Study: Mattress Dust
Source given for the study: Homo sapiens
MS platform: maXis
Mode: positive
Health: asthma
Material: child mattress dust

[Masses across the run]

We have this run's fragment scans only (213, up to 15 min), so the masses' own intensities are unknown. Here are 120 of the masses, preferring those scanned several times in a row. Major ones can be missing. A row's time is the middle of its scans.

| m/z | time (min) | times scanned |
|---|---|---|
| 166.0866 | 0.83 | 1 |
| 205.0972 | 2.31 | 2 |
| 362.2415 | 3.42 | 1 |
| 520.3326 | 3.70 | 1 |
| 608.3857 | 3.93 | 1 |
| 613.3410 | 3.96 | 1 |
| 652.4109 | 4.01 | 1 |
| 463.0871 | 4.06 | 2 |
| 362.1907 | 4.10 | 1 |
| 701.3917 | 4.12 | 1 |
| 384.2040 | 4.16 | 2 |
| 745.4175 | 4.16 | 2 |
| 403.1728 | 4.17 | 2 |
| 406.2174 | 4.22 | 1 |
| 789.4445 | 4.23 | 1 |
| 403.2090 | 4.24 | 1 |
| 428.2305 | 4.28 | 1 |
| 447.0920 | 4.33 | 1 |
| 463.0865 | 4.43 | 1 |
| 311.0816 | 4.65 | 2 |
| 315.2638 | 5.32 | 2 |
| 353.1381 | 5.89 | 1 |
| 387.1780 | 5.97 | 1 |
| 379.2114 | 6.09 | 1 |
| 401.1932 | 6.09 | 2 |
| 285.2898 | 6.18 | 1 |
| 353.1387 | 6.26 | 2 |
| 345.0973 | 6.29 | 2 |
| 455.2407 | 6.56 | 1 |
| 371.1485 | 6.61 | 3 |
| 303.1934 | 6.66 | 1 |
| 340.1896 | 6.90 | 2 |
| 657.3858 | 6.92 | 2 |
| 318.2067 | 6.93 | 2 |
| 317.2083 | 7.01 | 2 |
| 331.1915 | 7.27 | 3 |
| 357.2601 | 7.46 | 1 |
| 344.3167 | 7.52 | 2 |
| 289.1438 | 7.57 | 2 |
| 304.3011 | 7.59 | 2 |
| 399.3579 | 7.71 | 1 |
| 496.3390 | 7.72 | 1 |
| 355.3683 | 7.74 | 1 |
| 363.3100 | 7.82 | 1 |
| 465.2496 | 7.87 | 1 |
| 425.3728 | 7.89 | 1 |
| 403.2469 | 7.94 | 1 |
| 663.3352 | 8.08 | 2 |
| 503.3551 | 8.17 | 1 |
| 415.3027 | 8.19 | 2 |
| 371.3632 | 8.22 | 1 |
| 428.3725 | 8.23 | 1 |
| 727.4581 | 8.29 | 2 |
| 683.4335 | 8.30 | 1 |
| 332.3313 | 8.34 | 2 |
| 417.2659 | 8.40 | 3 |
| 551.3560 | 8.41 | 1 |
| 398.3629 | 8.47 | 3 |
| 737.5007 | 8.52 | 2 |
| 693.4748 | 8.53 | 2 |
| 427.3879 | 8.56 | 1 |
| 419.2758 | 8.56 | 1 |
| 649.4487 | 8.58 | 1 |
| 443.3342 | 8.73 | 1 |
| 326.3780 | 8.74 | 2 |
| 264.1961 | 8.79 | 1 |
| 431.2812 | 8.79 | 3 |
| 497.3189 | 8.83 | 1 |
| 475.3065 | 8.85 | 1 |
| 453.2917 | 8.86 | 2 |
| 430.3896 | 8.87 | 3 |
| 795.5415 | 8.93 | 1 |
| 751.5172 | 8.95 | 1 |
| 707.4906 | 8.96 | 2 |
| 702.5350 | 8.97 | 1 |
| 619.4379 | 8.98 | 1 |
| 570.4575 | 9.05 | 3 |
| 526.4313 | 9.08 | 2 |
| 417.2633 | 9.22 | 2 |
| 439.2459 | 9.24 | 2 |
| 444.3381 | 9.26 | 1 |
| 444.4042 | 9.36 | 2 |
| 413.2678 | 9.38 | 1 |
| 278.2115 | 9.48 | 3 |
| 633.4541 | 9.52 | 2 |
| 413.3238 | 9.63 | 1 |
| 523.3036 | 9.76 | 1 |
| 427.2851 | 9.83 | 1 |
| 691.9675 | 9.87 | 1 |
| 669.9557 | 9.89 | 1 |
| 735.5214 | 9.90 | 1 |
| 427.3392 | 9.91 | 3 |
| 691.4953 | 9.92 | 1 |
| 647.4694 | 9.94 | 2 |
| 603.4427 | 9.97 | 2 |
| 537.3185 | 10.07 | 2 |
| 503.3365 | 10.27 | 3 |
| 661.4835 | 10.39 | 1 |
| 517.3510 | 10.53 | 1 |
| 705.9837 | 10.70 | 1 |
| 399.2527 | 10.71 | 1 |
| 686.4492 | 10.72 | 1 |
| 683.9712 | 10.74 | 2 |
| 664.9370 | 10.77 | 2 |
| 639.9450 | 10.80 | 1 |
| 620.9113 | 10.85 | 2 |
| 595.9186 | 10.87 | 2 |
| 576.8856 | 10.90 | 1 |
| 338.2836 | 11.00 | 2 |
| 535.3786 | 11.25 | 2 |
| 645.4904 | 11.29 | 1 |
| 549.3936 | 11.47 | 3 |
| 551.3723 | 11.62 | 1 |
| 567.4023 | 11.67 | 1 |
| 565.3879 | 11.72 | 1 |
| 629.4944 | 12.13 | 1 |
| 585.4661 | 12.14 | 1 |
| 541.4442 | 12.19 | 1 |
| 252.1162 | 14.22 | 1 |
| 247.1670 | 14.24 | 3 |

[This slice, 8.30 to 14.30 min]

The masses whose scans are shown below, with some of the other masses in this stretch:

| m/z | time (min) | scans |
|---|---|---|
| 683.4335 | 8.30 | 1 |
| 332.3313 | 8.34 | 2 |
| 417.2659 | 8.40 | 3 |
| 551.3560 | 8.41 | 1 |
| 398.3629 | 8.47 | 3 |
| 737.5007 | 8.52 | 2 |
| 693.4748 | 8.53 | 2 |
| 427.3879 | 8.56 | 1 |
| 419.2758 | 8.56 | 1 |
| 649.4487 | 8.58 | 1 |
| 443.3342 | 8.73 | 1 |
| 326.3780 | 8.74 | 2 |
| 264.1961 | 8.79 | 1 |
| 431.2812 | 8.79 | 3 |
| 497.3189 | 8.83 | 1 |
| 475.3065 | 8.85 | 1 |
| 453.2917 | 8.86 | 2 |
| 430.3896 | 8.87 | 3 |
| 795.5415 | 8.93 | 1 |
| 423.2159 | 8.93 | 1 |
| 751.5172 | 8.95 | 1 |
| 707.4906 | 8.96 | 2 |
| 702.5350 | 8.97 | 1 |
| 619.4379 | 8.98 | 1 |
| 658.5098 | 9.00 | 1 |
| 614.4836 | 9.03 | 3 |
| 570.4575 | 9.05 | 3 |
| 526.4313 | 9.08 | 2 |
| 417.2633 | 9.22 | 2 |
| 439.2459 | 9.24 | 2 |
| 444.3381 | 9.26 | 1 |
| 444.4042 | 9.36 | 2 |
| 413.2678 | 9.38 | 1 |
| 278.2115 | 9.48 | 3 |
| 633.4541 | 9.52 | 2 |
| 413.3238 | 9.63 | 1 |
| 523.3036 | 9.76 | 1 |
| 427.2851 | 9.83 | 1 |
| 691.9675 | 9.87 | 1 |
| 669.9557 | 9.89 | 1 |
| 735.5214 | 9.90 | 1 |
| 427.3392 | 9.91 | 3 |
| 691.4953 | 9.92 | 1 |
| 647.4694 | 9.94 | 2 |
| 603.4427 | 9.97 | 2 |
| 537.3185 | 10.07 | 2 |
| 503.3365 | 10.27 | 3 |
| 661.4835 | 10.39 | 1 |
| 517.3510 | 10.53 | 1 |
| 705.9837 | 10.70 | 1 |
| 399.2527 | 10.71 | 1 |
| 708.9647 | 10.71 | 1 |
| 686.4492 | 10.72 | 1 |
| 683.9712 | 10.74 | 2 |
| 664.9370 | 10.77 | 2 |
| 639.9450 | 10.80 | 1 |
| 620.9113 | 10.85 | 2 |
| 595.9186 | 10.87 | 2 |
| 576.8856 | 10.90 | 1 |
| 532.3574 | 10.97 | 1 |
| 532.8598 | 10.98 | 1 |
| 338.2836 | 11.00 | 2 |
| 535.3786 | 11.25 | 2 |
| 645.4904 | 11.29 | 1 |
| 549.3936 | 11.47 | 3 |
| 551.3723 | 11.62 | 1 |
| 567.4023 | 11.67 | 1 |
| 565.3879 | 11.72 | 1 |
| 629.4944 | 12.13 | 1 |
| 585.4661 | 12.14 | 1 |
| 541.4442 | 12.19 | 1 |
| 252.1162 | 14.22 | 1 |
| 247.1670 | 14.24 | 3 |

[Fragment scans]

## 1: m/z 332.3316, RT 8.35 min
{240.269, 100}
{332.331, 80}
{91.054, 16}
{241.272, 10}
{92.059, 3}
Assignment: [M]+ of C23H42N: Benzyl-dimethyl-tetradecylammonium, CCCCCCCCCCCCCC[N+](C)(C)Cc1ccccc1, or an isomer much like it. (p = 0.97) Class: Benzene and substituted derivatives.

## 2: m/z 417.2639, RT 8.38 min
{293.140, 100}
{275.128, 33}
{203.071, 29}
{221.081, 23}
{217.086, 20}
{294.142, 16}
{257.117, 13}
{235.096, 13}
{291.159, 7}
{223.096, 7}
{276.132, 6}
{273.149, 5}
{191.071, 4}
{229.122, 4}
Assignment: [M+H]+ of C25H36O5; a weak lead is Colupox a, CC(C)=CCC1(CC=C(C)C)C(=O)C(C(=O)C(C)C)=C2OC(C(C)(C)O)CC2=C1O or something close to it. (p = 0.51).
Chance of each structure for C25H36O5 [M+H]+:
Colupox a, CC(C)=CCC1(CC=C(C)C)C(=O)C(C(=O)C(C)C)=C2OC(C(C)(C)O)CC2=C1O 40%
CC(C)=CCC1=C2OC(C(C)(C)O)CC2(CC=C(C)C)C(=O)C(C(=O)C(C)C)=C1O 7%
Colupox b, CC(C)=CCC12CC(C(C)C)OC1=C(CC1OC1(C)C)C(O)=C(C(=O)C(C)C)C2=O 3%
something else 50%

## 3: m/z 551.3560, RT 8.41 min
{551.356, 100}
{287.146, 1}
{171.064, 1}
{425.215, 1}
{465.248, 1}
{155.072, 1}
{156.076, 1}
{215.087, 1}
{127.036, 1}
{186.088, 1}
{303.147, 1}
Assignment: Ion C29H52NaO8+, likely [M+Na]+ of C29H52O8; structure open. (p = 0.94). Class: Benzene and substituted derivatives.
Chance of each structure for C29H52O8 [M+Na]+:
CCCCCCC(C)(C)c1ccc(OCCOCCOCCOCCOCCOCCOCCO)cc1 15%
CCC(C)(C)CC(C)(C)c1ccc(OCCOCCOCCOCCOCCOCCOCCO)cc1 (in silico) 5%
something else 80%

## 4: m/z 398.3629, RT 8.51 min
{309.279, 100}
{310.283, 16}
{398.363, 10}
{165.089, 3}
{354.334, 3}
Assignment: Composition C24H48NO3+; not identified further. (p = 0.93)

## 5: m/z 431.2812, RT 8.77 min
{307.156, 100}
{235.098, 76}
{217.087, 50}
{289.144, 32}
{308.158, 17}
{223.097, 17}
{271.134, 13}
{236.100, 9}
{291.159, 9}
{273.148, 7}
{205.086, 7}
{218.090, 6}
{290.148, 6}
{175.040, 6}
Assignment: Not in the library, but it fragments like a known compound (CCC(C)C(=O)C1C(=O)C(C)=C2OC(C(C)(O)CCC=C(C)C)CC2(CC=C(C)C)C1=O) offset by -14.0157 = -CH2. Likely C26H38O5, observed as [M+H]+. Treat the relationship as a lead only.

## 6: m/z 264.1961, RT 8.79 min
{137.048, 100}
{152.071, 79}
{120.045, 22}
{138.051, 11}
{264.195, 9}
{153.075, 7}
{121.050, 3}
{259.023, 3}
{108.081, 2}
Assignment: Ion C16H26NO2+, likely [M+H]+ of C16H25NO2; structure open. (p = 0.97) Class: Benzene and substituted derivatives.

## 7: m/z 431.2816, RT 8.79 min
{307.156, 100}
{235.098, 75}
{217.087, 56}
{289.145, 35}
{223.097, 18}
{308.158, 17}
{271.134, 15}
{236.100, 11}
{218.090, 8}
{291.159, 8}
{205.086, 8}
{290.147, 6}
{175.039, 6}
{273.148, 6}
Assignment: Ion C26H39O5+, likely [M+H]+ of C26H38O5; structure open. (p = 0.94).
Chance of each structure for C26H38O5 [M+H]+:
Lupulone C, CC(C)=CCC1(CC=C(C)C)C(=O)C(C(=O)CC(C)C)=C2OC(C(C)(C)O)CC2=C1O 31%
CCC(C)C(=O)C1=C(O)C(CC=C(C)C)=C2OC(C(C)(C)O)CC2(CC=C(C)C)C1=O (in silico) 7%
CCC(C)C(=O)C1=C2OC(C(C)(C)O)CC2=C(O)C(CC=C(C)C)(CC=C(C)C)C1=O 5%
something else 57%

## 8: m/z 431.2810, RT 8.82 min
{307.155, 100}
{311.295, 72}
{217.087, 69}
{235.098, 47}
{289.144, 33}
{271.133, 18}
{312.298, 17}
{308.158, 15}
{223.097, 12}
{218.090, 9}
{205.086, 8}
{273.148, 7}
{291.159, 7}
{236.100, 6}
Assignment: Ion C26H39O5+, likely [M+H]+ of C26H38O5; structure open. (p = 0.92).
Chance of each structure for C26H38O5 [M+H]+:
Lupulone C, CC(C)=CCC1(CC=C(C)C)C(=O)C(C(=O)CC(C)C)=C2OC(C(C)(C)O)CC2=C1O 31%
CCC(C)C(=O)C1=C(O)C(CC=C(C)C)=C2OC(C(C)(C)O)CC2(CC=C(C)C)C1=O (in silico) 7%
CCC(C)C(=O)C1=C2OC(C(C)(C)O)CC2=C(O)C(CC=C(C)C)(CC=C(C)C)C1=O 5%
something else 57%

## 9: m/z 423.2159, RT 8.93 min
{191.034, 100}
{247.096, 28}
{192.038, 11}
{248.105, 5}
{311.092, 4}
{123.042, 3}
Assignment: Ion formula probably C26H31O5+. (p = 0.83)

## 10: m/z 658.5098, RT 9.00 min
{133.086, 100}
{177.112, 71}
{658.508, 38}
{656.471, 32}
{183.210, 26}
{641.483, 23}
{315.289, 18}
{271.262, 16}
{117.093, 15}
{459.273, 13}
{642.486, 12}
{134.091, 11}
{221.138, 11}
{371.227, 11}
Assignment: Mass differences fit NH3 to 641.483. [M+NH4]+ of C33H68O11; a weak lead is C13-Alcohol-10-ethoxylate, CCCCCCCCCCCCCOCCOCCOCCOCCOCCOCCOCCOCCOCCOCCO or something close to it. (p = 0.52). Class: Organooxygen compounds.
Chance of each structure for C33H68O11 [M+NH4]+:
C13-Alcohol-10-ethoxylate, CCCCCCCCCCCCCOCCOCCOCCOCCOCCOCCOCCOCCOCCOCCO 41%
CC(C)CCCCCCCCCCOCCOCCOCCOCCOCCOCCOCCOCCOCCOCCO 4%
something else 55%

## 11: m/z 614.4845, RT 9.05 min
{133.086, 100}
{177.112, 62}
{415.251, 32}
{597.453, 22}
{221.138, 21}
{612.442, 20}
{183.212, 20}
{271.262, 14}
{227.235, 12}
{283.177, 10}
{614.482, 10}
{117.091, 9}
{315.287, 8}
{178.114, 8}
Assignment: Mass differences fit NH3 to 597.453. Ion C31H68NO10+, likely [M+NH4]+ of C31H64O10; structure open. (p = 0.88). Class: Organooxygen compounds.
Chance of each structure for C31H64O10 [M+NH4]+:
CCCCCCCCCCCCCOCCOCCOCCOCCOCCOCCOCCOCCOCCO 36%
CC(C)CCCCCCCCCCOCCOCCOCCOCCOCCOCCOCCOCCOCCO 6%
CCCCCCCCCCC(C)COCCOCCOCCOCCOCCOCCOCCOCCOCCO 4%
something else 54%

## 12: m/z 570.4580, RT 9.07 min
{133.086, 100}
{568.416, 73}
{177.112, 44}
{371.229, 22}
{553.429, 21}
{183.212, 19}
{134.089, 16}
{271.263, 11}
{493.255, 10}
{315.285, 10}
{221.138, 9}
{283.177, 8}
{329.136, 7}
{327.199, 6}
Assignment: Mass differences fit NH3 to 553.429. Ion C29H64NO9+, likely [M+NH4]+ of C29H60O9; structure open. (p = 0.80). Class: Organooxygen compounds.
Chance of each structure for C29H60O9 [M+NH4]+:
CCCCCCCCCCCCCOCCOCCOCCOCCOCCOCCOCCOCCO 19%
CC(C)CCCCCCCCCCOCCOCCOCCOCCOCCOCCOCCOCCO 5%
something else 76%

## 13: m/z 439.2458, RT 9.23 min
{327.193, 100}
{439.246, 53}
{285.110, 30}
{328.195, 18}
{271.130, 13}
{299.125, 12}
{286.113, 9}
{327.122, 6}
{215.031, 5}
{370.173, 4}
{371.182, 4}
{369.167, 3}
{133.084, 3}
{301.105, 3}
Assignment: Ion C25H36NaO5+, likely [M+Na]+ of C25H36O5; structure open. This ion alone may not settle the call. (p = 0.90)

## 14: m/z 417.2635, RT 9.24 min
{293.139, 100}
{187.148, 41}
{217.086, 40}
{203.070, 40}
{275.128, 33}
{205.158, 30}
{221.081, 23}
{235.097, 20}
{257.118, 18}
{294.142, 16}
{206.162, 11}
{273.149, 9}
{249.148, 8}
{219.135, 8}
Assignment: Appears at about the same time as scan 13, and the two masses fit one molecule, C25H36O5, as [M+Na]+ there and [M+H]+ here. [M+H]+ of C25H36O5; a weak lead is Colupox a, CC(C)=CCC1(CC=C(C)C)C(=O)C(C(=O)C(C)C)=C2OC(C(C)(C)O)CC2=C1O or something close to it. (p = 0.50).
Chance of each structure for C25H36O5 [M+H]+:
Colupox a, CC(C)=CCC1(CC=C(C)C)C(=O)C(C(=O)C(C)C)=C2OC(C(C)(C)O)CC2=C1O 32%
CC(C)=CCC1=C2OC(C(C)(C)O)CC2(CC=C(C)C)C(=O)C(C(=O)C(C)C)=C1O 7%
Colupox b, CC(C)=CCC12CC(C(C)C)OC1=C(CC1OC1(C)C)C(O)=C(C(=O)C(C)C)C2=O 3%
something else 58%

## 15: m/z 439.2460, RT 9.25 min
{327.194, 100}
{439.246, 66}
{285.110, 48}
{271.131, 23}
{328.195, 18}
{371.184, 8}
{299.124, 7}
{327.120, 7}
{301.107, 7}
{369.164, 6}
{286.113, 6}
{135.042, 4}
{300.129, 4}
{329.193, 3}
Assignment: Elutes with scan 14, and the two masses fit one molecule, C25H36O5, as [M+H]+ there and [M+Na]+ here. So this ion is probably C25H36NaO5+.

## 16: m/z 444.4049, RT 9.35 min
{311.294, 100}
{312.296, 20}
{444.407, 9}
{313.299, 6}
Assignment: Ion formula probably C26H54NO4+. (p = 0.68).
Chance of each structure for C26H54NO4 [M]+:
CCCCCCCCCCCCCCCCCC(=O)OCC[N+](C)(C)CCOCCO (in silico) 11%
something else 89%

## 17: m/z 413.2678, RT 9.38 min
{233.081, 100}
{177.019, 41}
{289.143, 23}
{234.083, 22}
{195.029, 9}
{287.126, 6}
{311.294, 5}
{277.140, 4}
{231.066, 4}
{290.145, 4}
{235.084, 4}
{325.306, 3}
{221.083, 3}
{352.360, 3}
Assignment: Ion formula probably C26H37O4+. (p = 0.86).
Chance of each structure for C26H36O4 [M+H]+:
CC(C)=CCC1=C2OC(C)(C)C=CC2(CC=C(C)C)C(=O)C(C(=O)CC(C)C)=C1O 14%
CCC(C)C(=O)C1=C(O)C(CC=C(C)C)=C2OC(C)(C)C=CC2(CC=C(C)C)C1=O (in silico) 4%
something else 82%

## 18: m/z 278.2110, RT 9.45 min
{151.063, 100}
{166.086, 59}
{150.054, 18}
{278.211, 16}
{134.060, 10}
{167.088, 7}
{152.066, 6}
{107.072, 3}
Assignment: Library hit: 2-Ethylhexyl 4-(dimethylamino)benzoate; C17H27NO2; [M+H]+; CCCCC(CC)COC(=O)c1ccc(N(C)C)cc1. (Benzenoids > Benzene and substituted derivatives)

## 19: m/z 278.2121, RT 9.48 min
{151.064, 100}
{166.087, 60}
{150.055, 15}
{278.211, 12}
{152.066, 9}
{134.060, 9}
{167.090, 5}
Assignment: 2-Ethylhexyl 4-(dimethylamino)benzoate, C17H27NO2, [M+H]+, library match (level 2). SMILES CCCCC(CC)COC(=O)c1ccc(N(C)C)cc1. Compound class: Benzenoids / Benzene and substituted derivatives.

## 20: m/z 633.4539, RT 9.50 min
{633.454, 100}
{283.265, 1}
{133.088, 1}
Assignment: Ion formula probably C32H66NaO10+. This ion alone may not settle the call. (p = 0.73)

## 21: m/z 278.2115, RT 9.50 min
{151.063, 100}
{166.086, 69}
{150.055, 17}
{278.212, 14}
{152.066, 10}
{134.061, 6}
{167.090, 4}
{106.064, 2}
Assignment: [M+H]+ of 2-Ethylhexyl 4-(dimethylamino)benzoate (C17H27NO2); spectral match. CCCCC(CC)COC(=O)c1ccc(N(C)C)cc1 Could also be Terbucarb (CNC(=O)Oc1c(C(C)(C)C)cc(C)cc1C(C)(C)C). (Benzene and substituted derivatives)

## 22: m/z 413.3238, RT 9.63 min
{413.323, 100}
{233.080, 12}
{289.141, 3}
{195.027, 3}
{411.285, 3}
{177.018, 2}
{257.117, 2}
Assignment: Composition C22H46NaO5+; not identified further. This ion alone may not settle the call.

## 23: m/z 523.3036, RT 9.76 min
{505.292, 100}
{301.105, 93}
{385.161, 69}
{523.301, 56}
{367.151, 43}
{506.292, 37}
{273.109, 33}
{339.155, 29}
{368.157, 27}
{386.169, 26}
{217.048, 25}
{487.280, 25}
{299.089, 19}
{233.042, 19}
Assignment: Ion C30H44NaO6+, likely [M+Na]+ of C30H44O6; structure open. (p = 0.95)

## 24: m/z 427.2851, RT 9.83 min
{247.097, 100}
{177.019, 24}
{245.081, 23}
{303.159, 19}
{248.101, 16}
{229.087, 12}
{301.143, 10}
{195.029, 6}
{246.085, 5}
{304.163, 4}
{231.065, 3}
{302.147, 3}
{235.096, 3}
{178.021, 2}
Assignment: Ion C27H39O4+, likely [M+H]+ of C27H38O4; structure open. (p = 0.72)

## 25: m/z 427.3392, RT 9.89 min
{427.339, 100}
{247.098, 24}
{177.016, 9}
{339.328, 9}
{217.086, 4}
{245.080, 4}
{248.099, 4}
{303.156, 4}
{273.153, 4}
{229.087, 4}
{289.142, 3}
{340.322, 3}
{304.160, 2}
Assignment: Composition C23H48NaO5+; not identified further. This ion alone may not settle the call.

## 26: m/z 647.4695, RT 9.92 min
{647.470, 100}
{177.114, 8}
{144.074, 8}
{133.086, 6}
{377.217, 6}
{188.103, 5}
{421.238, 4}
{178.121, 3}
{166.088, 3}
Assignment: Ion C33H68NaO10+, likely [M+Na]+ of C33H68O10; structure open. (p = 0.75).
Chance of each structure for C33H68O10 [M+Na]+:
CCCCCCCCCCCCCCCOCCOCCOCCOCCOCCOCCOCCOCCOCCO 39%
CCCCCCCCCCCCCOCCOCCOCCOCCOCCOCCOCCOCCOCCOCC 12%
CCCCCCCCCCCCOCC(C)OCC(C)OCC(C)OCCOCCOCCOCCOCCOCCO 5%
something else 44%

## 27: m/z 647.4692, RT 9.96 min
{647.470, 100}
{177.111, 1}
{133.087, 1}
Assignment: Ion C33H68NaO10+, likely [M+Na]+ of C33H68O10; structure open. This scan alone may not settle the call. (p = 0.72).
Chance of each structure for C33H68O10 [M+Na]+:
CCCCCCCCCCCCCCCOCCOCCOCCOCCOCCOCCOCCOCCOCCO 17%
CCCCCCCCCCCCOCC(C)OCC(C)OCC(C)OCCOCCOCCOCCOCCOCCO 7%
CCCCCCCCCCCCCOCCOCCOCCOCCOCCOCCOCCOCCOCCOCC 6%
something else 70%

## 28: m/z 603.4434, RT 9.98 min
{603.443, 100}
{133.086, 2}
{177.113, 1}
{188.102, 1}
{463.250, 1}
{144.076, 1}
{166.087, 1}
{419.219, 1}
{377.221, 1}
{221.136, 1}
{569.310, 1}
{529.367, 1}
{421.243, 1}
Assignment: Ion C31H64NaO9+, likely [M+Na]+ of C31H64O9; structure open. This scan alone may not settle the call. (p = 0.77).
Chance of each structure for C31H64O9 [M+Na]+:
CCCCCCCCCCCCCOCCOCCOCCOCCOCCOCCOCCOCCOCC 12%
CCCCCCCCCCCCCCCOCCOCCOCCOCCOCCOCCOCCOCCO 4%
CCCCCCCCCCCCOCC(C)OCC(C)OCC(C)OCCOCCOCCOCCOCCO 3%
something else 81%

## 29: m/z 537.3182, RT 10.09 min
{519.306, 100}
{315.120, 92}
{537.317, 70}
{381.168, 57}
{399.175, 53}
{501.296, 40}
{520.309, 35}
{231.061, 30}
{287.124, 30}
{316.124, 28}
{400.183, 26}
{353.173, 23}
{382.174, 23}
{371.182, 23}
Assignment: Mass differences fit H2O to 519.306, 2 H2O to 501.296. Candidate ion formulas, none certain: C28H45N2O8+ 0.45.

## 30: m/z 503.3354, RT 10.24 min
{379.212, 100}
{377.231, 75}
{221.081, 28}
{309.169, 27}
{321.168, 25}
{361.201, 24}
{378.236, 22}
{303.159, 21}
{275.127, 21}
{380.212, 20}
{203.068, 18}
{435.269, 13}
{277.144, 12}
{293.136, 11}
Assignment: Ion C30H47O6+, likely [M+H]+ of C30H46O6; structure open. (p = 0.91)

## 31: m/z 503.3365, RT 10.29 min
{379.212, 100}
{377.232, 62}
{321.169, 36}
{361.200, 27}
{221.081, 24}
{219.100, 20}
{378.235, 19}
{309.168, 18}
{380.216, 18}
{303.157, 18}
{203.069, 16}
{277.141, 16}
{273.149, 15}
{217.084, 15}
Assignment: Ion C30H47O6+, likely [M+H]+ of C30H46O6; structure open. (p = 0.90)

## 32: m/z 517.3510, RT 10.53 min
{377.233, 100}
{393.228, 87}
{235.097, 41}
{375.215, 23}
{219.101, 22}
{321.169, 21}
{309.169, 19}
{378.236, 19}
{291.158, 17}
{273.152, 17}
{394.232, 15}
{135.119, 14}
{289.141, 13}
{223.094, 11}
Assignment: Ion C31H49O6+, likely [M+H]+ of C31H48O6; structure open. (p = 0.88)

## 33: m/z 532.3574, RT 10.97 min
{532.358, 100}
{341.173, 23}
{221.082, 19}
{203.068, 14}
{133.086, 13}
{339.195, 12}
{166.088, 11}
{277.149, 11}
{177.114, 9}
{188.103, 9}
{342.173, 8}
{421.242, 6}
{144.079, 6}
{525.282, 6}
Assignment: Candidate ion formulas, none certain: C31H51NO4P+ 0.54. Top candidate: [M+H]+ of C31H50NO4P.

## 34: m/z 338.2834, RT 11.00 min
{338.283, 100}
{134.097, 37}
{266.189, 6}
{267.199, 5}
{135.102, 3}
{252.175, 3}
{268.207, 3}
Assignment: [M+H]+ of C24H35N, probably CC(C)(C)CC(C)(C)c1ccc(Nc2ccc(C(C)(C)C)cc2)cc1. (p = 0.75). Class: Benzene and substituted derivatives.
Chance of each structure for C24H35N [M+H]+:
CC(C)(C)CC(C)(C)c1ccc(Nc2ccc(C(C)(C)C)cc2)cc1 75%
something else 25%

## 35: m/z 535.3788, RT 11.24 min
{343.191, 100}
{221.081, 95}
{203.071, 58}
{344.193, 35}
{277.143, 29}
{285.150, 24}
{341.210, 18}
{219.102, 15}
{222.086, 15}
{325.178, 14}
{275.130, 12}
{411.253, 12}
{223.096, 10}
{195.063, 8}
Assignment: Ion formula probably C35H51O4+. (p = 0.76)

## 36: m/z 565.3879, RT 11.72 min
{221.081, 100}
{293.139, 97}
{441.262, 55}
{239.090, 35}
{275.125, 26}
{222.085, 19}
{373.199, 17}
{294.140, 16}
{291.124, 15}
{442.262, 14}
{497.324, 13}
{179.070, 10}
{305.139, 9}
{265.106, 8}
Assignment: Mass differences fit C5H8 to 497.324. Candidate ion formulas, none certain: C36H53O5+ 0.40.

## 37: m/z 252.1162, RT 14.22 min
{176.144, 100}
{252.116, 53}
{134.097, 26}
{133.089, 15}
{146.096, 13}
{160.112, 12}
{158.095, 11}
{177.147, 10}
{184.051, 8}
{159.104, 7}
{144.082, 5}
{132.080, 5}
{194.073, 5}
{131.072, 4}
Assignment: Candidate ion formulas, none certain: C12H18N3OS+ 0.38; C14H19ClNO+ 0.10.

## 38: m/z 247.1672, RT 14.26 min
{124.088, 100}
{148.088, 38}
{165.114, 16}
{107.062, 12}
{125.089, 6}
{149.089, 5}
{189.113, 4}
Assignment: Ion formula probably C12H19N6+. (p = 0.74)

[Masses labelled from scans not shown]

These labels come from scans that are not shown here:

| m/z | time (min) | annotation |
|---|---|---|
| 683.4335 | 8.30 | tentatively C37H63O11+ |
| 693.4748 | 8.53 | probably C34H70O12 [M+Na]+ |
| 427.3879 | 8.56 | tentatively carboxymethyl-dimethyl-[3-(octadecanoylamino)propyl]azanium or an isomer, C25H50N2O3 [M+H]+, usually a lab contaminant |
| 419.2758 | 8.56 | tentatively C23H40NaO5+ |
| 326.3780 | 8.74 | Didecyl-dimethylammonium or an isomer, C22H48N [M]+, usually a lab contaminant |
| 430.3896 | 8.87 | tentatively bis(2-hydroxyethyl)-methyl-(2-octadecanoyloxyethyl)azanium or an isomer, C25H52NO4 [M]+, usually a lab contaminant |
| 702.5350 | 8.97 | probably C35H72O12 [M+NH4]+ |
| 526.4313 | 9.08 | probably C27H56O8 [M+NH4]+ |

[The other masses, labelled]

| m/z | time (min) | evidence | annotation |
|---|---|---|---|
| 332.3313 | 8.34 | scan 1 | Benzyl-dimethyl-tetradecylammonium or an isomer, C23H42N [M]+, usually a lab contaminant |
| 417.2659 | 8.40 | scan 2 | tentatively Colupox a or an isomer, C25H36O5 [M+H]+ |
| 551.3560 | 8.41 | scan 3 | probably C29H52O8 [M+Na]+ |
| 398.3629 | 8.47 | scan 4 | C24H48NO3+ |
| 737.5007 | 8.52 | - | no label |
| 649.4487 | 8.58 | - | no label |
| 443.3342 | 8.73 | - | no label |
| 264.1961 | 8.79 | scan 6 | probably C16H25NO2 [M+H]+ |
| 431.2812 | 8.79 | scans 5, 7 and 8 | probably C26H38O5 [M+H]+ |
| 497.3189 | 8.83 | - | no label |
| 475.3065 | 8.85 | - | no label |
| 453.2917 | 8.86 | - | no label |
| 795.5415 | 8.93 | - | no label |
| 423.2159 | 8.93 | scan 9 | tentatively C26H31O5+ |
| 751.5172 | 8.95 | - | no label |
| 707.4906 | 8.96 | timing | probably [M+Na]+ of the molecule that gives 702.5350 (C35H72O12) |
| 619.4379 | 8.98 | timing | probably [M+Na]+ of the molecule that gives 614.4836 (C31H64O10) |
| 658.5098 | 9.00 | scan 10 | tentatively C13-Alcohol-10-ethoxylate or an isomer, C33H68O11 [M+NH4]+, usually a lab contaminant |
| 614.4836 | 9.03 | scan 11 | probably C31H64O10 [M+NH4]+ |
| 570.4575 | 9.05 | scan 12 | probably C29H60O9 [M+NH4]+ |
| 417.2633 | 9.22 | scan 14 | tentatively Colupox a or an isomer, C25H36O5 [M+H]+ |
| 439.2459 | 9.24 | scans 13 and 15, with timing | probably [M+Na]+ of the molecule that gives 417.2633 (tentatively Colupox a or an isomer) |
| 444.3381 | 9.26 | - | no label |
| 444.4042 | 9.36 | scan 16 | tentatively C26H54NO4+ |
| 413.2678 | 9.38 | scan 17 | tentatively C26H37O4+ |
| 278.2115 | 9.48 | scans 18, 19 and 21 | putatively 2-Ethylhexyl 4-(dimethylamino)benzoate, C17H27NO2 [M+H]+ |
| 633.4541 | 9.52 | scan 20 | tentatively C32H66NaO10+ |
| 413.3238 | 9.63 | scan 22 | probably C22H46NaO5+ |
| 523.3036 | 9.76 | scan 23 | probably C30H44O6 [M+Na]+ |
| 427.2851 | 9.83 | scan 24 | probably C27H38O4 [M+H]+ |
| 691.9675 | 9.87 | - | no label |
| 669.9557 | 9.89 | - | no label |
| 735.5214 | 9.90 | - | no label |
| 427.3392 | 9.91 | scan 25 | probably C23H48NaO5+ |
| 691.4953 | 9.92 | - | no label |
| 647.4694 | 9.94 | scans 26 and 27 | probably C33H68O10 [M+Na]+ |
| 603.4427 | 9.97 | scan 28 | probably C31H64O9 [M+Na]+ |
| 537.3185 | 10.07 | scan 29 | no label |
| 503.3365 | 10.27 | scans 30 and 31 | probably C30H46O6 [M+H]+ |
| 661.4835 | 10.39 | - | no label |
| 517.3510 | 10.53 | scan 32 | probably C31H48O6 [M+H]+ |
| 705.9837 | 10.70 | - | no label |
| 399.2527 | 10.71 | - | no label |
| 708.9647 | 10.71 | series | likely an ethoxylated polymer, in a series with steps of C2H4O |
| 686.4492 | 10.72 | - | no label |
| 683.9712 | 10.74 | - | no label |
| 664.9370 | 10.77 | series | likely an ethoxylated polymer, in a series with steps of C2H4O |
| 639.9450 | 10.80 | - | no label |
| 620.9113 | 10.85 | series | likely an ethoxylated polymer, in a series with steps of C2H4O |
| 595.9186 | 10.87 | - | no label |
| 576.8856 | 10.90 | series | likely an ethoxylated polymer, in a series with steps of C2H4O |
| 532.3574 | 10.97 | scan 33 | no label |
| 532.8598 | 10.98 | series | likely an ethoxylated polymer, in a series with steps of C2H4O |
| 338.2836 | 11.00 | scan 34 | likely CC(C)(C)CC(C)(C)c1ccc(Nc2ccc(C(C)(C)C)cc2)cc1, C24H35N [M+H]+, usually a lab contaminant |
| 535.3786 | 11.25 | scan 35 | tentatively C35H51O4+ |
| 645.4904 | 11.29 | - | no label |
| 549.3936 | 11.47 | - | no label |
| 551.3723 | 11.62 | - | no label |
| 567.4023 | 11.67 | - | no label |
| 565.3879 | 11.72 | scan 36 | no label |
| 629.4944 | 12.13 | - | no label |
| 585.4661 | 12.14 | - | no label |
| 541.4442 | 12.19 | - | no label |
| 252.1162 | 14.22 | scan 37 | no label |
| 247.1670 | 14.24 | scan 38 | tentatively C12H19N6+ |

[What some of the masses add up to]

- At 8.97 min, 2 masses probably come from one molecule, C35H72O12: 702.5350 [M+NH4]+ and 707.4906 [M+Na]+.
- At 9.03 min, 2 masses probably come from one molecule, C31H64O10: 614.4836 [M+NH4]+ and 619.4379 [M+Na]+.
- At 9.22 min, 2 masses probably come from one molecule, tentatively Colupox a or an isomer (C25H36O5): 417.2633 [M+H]+ and 439.2459 [M+Na]+.